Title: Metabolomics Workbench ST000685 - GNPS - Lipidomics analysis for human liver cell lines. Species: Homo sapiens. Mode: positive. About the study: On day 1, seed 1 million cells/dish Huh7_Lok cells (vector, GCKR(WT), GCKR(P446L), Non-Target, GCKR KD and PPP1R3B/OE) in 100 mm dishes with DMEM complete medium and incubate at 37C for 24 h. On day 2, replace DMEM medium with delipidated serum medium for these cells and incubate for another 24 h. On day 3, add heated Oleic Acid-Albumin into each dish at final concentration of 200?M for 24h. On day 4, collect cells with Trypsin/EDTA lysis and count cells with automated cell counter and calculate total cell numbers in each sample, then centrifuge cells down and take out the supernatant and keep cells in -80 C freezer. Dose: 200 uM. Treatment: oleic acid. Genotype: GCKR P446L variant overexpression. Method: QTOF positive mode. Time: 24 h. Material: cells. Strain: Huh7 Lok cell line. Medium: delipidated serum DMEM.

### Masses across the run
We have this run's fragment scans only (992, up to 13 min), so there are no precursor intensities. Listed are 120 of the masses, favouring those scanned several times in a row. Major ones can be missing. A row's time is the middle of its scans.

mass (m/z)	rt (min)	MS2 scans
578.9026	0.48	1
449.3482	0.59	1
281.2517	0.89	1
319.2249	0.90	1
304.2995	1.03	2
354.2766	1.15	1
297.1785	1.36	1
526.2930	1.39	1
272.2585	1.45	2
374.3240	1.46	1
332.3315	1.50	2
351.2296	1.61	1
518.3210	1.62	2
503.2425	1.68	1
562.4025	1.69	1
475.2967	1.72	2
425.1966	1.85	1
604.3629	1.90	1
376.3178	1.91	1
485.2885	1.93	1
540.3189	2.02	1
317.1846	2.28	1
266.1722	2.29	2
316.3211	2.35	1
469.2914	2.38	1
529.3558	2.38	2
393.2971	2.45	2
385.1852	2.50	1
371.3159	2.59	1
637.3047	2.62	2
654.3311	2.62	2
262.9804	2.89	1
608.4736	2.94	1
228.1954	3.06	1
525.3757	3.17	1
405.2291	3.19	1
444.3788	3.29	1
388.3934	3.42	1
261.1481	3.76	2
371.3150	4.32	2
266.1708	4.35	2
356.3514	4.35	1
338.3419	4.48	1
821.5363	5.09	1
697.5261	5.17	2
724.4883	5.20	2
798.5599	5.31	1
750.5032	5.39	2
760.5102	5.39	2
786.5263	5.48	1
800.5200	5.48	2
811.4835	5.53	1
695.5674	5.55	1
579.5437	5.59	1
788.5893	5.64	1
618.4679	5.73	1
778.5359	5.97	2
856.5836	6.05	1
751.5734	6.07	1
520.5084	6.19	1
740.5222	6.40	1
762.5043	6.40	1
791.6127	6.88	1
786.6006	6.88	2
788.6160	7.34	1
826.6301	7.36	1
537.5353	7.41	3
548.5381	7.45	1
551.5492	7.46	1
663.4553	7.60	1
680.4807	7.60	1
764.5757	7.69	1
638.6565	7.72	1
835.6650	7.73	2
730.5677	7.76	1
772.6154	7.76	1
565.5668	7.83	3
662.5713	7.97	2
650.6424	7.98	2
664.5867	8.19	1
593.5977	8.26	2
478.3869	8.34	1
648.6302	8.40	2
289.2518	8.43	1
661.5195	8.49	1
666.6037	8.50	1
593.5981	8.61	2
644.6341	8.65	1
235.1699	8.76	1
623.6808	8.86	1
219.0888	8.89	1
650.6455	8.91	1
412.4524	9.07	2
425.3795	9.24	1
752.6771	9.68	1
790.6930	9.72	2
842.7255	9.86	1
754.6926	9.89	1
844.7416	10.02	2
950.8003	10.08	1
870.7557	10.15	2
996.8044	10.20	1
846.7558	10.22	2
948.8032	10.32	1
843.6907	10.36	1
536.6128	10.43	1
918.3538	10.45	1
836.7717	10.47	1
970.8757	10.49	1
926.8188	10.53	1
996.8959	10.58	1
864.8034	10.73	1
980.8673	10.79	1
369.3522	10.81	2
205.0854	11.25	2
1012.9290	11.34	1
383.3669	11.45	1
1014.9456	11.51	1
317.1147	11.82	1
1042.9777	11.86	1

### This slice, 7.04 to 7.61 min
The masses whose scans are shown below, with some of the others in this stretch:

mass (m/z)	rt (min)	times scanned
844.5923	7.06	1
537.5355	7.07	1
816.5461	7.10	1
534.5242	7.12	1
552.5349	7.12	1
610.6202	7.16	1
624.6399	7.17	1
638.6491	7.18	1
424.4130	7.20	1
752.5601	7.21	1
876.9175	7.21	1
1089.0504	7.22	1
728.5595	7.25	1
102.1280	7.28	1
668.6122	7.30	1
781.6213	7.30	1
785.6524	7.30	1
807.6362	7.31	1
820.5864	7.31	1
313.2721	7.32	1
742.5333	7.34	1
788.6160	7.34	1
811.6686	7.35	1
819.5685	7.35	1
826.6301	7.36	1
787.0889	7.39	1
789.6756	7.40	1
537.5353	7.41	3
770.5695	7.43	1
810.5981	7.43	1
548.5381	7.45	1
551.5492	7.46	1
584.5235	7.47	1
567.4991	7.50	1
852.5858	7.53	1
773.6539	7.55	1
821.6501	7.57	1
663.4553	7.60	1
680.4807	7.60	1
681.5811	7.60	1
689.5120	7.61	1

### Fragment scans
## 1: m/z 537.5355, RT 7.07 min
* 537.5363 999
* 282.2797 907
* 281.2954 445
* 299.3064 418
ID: [M+H]+ of C34H68N2O2; probably N-[2-(hexadecanoylamino)ethyl]hexadecanamide, CCCCCCCCCCCCCCCC(=O)NCCNC(=O)CCCCCCCCCCCCCCC or a near isomer. Class: Fatty Acyls.
Assigned peaks:
  537.5363: precursor
  299.3064: C18H39N2O+
  282.2797: C18H36NO+
  281.2954: C18H37N2+

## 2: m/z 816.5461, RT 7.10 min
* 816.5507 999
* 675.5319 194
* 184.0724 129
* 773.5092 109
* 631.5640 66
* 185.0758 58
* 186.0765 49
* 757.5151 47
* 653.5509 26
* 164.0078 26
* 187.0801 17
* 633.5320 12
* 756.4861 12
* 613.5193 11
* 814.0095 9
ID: Tentative composition C45H80NNaO8P+. Class: Glycerophospholipids.
Assigned peaks:
  816.5507: precursor
  773.5092: C43H75NaO8P+ loss of C2H5N
  186.0765: C8H12NO4+
  164.0078: C2H8NNaO4P+

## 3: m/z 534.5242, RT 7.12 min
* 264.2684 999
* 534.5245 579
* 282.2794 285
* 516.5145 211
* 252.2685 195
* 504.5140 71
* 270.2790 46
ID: Ion formula C35H68NO2+; adduct and structure open. Class: Sphingolipids.
Assigned peaks:
  534.5245: precursor
  516.5145: C35H66NO+ loss of H2O
  504.5140: C34H66NO+ loss of CH2O
  282.2794: C18H36NO+
  270.2790: C17H36NO+
  264.2684: C18H34N+
  252.2685: C17H34N+

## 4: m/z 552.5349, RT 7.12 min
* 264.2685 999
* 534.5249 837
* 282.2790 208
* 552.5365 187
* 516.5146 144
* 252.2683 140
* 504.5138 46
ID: [M+H]+ of Cer 18:1;O2/17:0, C35H69NO3 (rule-based lipid annotation). Double-bond positions are not determined.
Assigned peaks:
  552.5365: precursor
  534.5249: C35H68NO2+ loss of H2O
  516.5146: C35H66NO+ loss of 2 H2O
  504.5138: C34H66NO+ loss of CH4O2
  282.2790: C18H36NO+
  264.2685: C18H34N+
  252.2683: C17H34N+

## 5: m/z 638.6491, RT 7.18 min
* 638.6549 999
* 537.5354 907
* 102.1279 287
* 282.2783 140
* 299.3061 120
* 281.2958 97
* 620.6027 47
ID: Tentative formulas, best first: C41H84NO3+, score 0.10. By mass alone: 102.1279 C6H16N+.

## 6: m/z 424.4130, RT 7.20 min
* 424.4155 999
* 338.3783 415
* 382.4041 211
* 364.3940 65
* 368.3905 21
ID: Tentative composition C27H54NO2+.
Assigned peaks:
  424.4155: precursor
  382.4041: C25H52NO+ loss of C2H2O
  368.3905: C24H50NO+ loss of C3H4O
  364.3940: C25H50N+ loss of C2H4O2
  338.3783: C23H48N+ loss of C4H6O2

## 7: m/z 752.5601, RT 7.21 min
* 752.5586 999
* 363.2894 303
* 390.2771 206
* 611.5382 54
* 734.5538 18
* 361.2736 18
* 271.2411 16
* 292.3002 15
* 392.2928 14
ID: Ion C43H79NO7P+, likely [M+H]+ of C43H78NO7P; structure open. Class: Glycerophospholipids.
Assigned peaks:
  752.5586: precursor
  611.5382: C41H71O3+ loss of C2H8NO4P
  363.2894: C23H39O3+
  361.2736: C23H37O3+
  292.3002: C20H38N+
  271.2411: C20H31+

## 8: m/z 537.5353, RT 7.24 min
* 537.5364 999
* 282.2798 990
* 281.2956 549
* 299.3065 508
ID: [M+H]+ of C34H68N2O2; probably N-[2-(hexadecanoylamino)ethyl]hexadecanamide, CCCCCCCCCCCCCCCC(=O)NCCNC(=O)CCCCCCCCCCCCCCC or a near isomer. Class: Fatty Acyls.
Assigned peaks:
  537.5364: precursor
  299.3065: C18H39N2O+
  282.2798: C18H36NO+
  281.2956: C18H37N2+

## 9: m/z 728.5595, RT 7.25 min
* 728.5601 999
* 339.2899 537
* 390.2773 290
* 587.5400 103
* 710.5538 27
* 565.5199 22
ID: Tentatively the lipid PE O-36:3 (C41H78NO7P, [M+H]+).
Assigned peaks:
  728.5601: precursor
  587.5400: C39H71O3+ loss of C2H8NO4P
  565.5199: C36H69O4+ loss of C5H10NO3P
  339.2899: C21H39O3+

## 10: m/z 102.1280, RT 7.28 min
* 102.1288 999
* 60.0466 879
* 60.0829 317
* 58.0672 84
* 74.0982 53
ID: Tentative composition C6H16N+.

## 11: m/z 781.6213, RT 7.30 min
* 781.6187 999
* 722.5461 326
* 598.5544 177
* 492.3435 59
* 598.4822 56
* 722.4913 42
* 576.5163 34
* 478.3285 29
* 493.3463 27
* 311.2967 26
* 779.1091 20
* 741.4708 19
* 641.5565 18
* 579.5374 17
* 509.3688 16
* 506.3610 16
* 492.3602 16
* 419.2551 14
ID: Ion C43H87N2NaO6P+, likely [M+Na]+ of C43H87N2O6P; structure open. Class: Sphingolipids.
Assigned peaks:
  781.6187: precursor
  722.5461: C40H78NNaO6P+ loss of C3H9N
  492.3602: C27H52NNaO3P+

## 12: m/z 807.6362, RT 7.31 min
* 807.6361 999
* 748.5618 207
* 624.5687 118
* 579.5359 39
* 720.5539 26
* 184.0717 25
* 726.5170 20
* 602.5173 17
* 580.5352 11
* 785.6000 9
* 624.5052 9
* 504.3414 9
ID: Lipid SM 40:2;O2 (C45H89N2O6P, [M+Na]+); chains and positions are not fixed.
Assigned peaks:
  807.6361: precursor
  748.5618: C42H80NNaO6P+ loss of C3H9N
  624.5052: C35H72NNaO4P+ loss of C10H17NO2

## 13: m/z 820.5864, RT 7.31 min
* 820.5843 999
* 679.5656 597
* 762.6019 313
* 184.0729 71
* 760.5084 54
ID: Tentative composition C47H83NO8P+. Class: Glycerophospholipids.
Assigned peaks:
  820.5843: precursor
  679.5656: C45H75O4+ loss of C2H8NO4P
  184.0729: C5H15NO4P+

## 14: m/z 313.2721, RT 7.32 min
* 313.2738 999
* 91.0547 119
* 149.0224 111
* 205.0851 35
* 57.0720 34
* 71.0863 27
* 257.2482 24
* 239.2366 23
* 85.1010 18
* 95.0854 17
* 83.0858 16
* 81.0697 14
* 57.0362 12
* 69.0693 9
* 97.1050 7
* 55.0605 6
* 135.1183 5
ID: Tentatively the lipid MG 16:0 (C19H38O4, [M+H-H2O]+).
Assigned peaks:
  313.2738: precursor
  257.2482: C16H33O2+ loss of C3H4O
  239.2366: C16H31O+ loss of C3H6O2
  95.0854: C7H11+
  91.0547: C7H7+
  85.1010: C6H13+
  83.0858: C6H11+
  81.0697: C6H9+
  71.0863: C5H11+
  69.0693: C5H9+

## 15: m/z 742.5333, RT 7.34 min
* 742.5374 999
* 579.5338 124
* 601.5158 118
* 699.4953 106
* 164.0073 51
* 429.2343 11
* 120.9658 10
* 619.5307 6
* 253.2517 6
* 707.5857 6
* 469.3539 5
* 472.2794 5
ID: Tentatively the lipid PE 34:0 (C39H78NO8P, [M+Na]+).
Assigned peaks:
  742.5374: precursor
  699.4953: C37H73NaO8P+ loss of C2H5N
  601.5158: C37H70NaO4+ loss of C2H8NO4P
  472.2794: C22H44NNaO6P+
  429.2343: C20H39NaO6P+
  253.2517: C17H33O+
  164.0073: C2H8NNaO4P+

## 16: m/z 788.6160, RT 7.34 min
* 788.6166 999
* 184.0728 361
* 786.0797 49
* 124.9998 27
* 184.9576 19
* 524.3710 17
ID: Fragments are those of a phosphatidylcholine. Mass fits PC 36:1, C44H86NO8P, as [M+H]+.
Assigned peaks:
  788.6166: precursor
  524.3710: C26H55NO7P+
  184.0728: C5H15NO4P+
  124.9998: C2H6O4P+

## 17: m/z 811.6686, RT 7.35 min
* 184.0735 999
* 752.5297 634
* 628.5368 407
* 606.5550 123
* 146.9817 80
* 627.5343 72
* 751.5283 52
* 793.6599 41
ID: Lipid SM 42:3;O2 (C47H91N2O6P, [M+H]+); chains and positions are not fixed.
Assigned peaks:
  793.6599: C47H90N2O5P+ loss of H2O
  606.5550: C35H77NO4P+
  184.0735: C5H15NO4P+

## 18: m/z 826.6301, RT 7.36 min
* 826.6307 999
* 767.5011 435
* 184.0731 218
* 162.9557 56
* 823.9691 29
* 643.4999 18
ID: Tentative composition C47H89NO8P+.

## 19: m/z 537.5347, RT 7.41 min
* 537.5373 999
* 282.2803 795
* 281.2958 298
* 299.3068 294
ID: [M+H]+ of C34H68N2O2; probably N-[2-(hexadecanoylamino)ethyl]hexadecanamide, CCCCCCCCCCCCCCCC(=O)NCCNC(=O)CCCCCCCCCCCCCCC or a near isomer. Class: Fatty Acyls.
Assigned peaks:
  537.5373: precursor
  299.3068: C18H39N2O+
  282.2803: C18H36NO+
  281.2958: C18H37N2+

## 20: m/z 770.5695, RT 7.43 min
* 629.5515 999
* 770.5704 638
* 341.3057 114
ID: Tentative composition C43H81NO8P+. Class: Glycerophospholipids.
Assigned peaks:
  770.5704: precursor
  629.5515: C41H73O4+ loss of C2H8NO4P
  341.3057: C21H41O3+

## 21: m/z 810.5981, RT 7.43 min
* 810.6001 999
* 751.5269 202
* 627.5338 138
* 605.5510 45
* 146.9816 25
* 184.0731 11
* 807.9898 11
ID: Tentatively the lipid PC 36:1 (C44H86NO8P, [M+Na]+). This ion alone may not settle the call.
Assigned peaks:
  810.6001: precursor
  751.5269: C41H77NaO8P+ loss of C3H9N
  146.9816: C2H5NaO4P+

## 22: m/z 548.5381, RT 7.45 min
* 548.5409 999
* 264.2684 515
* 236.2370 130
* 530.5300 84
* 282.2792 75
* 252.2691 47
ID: Cer 18:1;O2/18:0, C36H71NO3, [M+H-H2O]+; ceramide by its class-specific fragments.
Assigned peaks:
  548.5409: precursor
  530.5300: C36H68NO+ loss of H2O
  282.2792: C18H36NO+
  264.2684: C18H34N+
  252.2691: C17H34N+
  236.2370: C16H30N+

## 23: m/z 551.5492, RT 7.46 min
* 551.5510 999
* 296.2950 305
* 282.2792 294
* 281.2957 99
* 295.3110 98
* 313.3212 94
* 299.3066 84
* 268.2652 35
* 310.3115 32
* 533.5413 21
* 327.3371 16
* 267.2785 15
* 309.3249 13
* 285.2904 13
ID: [M+H]+ of C35H70N2O2; a weak lead is N-[2-(hexadecanoylamino)ethyl]heptadecanamide, CCCCCCCCCCCCCCCCC(=O)NCCNC(=O)CCCCCCCCCCCCCCC or something close to it.
Assigned peaks:
  551.5510: precursor
  533.5413: C35H69N2O+ loss of H2O
  327.3371: C20H43N2O+
  313.3212: C19H41N2O+
  310.3115: C20H40NO+
  309.3249: C20H41N2+
  299.3066: C18H39N2O+
  296.2950: C19H38NO+
  295.3110: C19H39N2+
  285.2904: C17H37N2O+
  282.2792: C18H36NO+
  281.2957: C18H37N2+
  268.2652: C17H34NO+
  267.2785: C17H35N2+

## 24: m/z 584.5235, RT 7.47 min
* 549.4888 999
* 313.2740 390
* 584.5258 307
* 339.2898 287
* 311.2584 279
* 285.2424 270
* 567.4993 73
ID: Level 3: DG 32:1 | C35H66O5 | [M+NH4]+.
Assigned peaks:
  584.5258: precursor
  567.4993: C35H67O5+ loss of NH3
  549.4888: C35H65O4+ loss of H2O + NH3
  339.2898: C21H39O3+
  313.2740: C19H37O3+
  311.2584: C19H35O3+
  285.2424: C17H33O3+

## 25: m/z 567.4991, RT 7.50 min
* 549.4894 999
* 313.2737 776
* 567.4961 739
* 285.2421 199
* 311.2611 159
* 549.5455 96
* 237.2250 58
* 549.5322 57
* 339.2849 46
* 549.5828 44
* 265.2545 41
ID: Elutes with scan 24, and together they fit one molecule, C35H66O5, as [M+NH4]+ there and [M+H]+ here. The ion is then C35H67O5+.
Assigned peaks:
  567.4961: precursor
  549.4894: C35H65O4+ loss of H2O
  313.2737: C19H37O3+
  285.2421: C17H33O3+

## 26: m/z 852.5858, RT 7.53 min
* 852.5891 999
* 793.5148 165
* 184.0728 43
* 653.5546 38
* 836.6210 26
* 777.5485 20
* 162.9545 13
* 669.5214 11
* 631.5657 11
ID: Neutral losses: C3H9N to 793.5148, C2H5NO2 to 777.5485.

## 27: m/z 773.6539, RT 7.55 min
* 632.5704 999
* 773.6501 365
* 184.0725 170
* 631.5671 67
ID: Lipid SM 39:1;O2 (C44H89N2O6P, [M+H]+); chains and positions are not fixed.
Assigned peaks:
  773.6501: precursor
  632.5704: C37H79NO4P+ loss of C7H11NO2
  184.0725: C5H15NO4P+

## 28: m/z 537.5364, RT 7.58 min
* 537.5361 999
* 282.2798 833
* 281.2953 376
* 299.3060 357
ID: [M+H]+ of C34H68N2O2; probably N-[2-(hexadecanoylamino)ethyl]hexadecanamide, CCCCCCCCCCCCCCCC(=O)NCCNC(=O)CCCCCCCCCCCCCCC or a near isomer. Class: Fatty Acyls.
Assigned peaks:
  537.5361: precursor
  299.3060: C18H39N2O+
  282.2798: C18H36NO+
  281.2953: C18H37N2+

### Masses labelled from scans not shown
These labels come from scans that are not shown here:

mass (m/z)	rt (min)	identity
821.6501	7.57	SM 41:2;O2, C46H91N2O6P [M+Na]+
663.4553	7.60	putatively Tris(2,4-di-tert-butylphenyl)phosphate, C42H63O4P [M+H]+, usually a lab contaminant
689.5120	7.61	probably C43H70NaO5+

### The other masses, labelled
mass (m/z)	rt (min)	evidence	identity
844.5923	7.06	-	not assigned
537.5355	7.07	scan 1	likely N-[2-(hexadecanoylamino)ethyl]hexadecanamide or an isomer, C34H68N2O2 [M+H]+, usually a lab contaminant
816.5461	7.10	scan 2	tentatively C45H80NNaO8P+
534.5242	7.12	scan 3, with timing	probably [M+H-H2O]+ of the molecule that gives 552.5349 (Cer 18:1;O2/17:0)
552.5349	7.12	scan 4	Cer 18:1;O2/17:0, C35H69NO3 [M+H]+
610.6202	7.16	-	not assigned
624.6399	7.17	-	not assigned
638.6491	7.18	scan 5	not assigned
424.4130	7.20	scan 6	tentatively C27H54NO2+
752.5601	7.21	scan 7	probably C43H78NO7P [M+H]+
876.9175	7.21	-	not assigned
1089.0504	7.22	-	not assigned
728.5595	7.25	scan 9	tentatively PE O-36:3, C41H78NO7P [M+H]+
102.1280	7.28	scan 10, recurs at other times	tentatively C6H16N+ (perhaps background, or a peak's tail)
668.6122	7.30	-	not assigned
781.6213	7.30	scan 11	probably C43H87N2O6P [M+Na]+
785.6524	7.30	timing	probably [M+H]+ of the molecule that gives 807.6362 (SM 40:2;O2)
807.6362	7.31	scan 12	SM 40:2;O2, C45H89N2O6P [M+Na]+
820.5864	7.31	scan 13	tentatively C47H83NO8P+
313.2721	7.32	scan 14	tentatively MG 16:0, C19H38O4 [M+H-H2O]+
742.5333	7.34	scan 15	tentatively PE 34:0, C39H78NO8P [M+Na]+
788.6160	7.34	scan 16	PC 36:1, C44H86NO8P [M+H]+
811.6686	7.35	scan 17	SM 42:3;O2, C47H91N2O6P [M+H]+
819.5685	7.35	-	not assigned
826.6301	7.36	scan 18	tentatively C47H89NO8P+
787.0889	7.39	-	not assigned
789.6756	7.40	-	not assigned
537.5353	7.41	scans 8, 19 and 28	likely N-[2-(hexadecanoylamino)ethyl]hexadecanamide or an isomer, C34H68N2O2 [M+H]+, usually a lab contaminant
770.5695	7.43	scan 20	tentatively C43H81NO8P+
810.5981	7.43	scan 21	tentatively PC 36:1, C44H86NO8P [M+Na]+
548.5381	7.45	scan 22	Cer 18:1;O2/18:0, C36H71NO3 [M+H-H2O]+
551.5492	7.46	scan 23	tentatively N-[2-(hexadecanoylamino)ethyl]heptadecanamide or an isomer, C35H70N2O2 [M+H]+, usually a lab contaminant
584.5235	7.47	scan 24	DG 32:1, C35H66O5 [M+NH4]+
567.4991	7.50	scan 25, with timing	probably [M+H]+ of the molecule that gives 584.5235 (DG 32:1)
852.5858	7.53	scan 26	not assigned
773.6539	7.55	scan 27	SM 39:1;O2, C44H89N2O6P [M+H]+
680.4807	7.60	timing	probably [M+NH4]+ of the molecule that gives 663.4553 (putatively Tris(2,4-di-tert-butylphenyl)phosphate), usually a lab contaminant
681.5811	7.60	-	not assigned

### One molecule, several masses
- At 7.12 min, 2 masses probably come from one molecule, Cer 18:1;O2/17:0 (C35H69NO3): 552.5349 [M+H]+ and 534.5242 [M+H-H2O]+.
- At 7.31 min, 2 masses probably come from one molecule, SM 40:2;O2 (C45H89N2O6P): 807.6362 [M+Na]+ and 785.6524 [M+H]+.
- At 7.47 min, 2 masses probably come from one molecule, DG 32:1 (C35H66O5): 584.5235 [M+NH4]+ and 567.4991 [M+H]+.
- At 7.60 min, 2 masses probably come from one molecule, putatively Tris(2,4-di-tert-butylphenyl)phosphate (C42H63O4P), usually a lab contaminant: 663.4553 [M+H]+ and 680.4807 [M+NH4]+.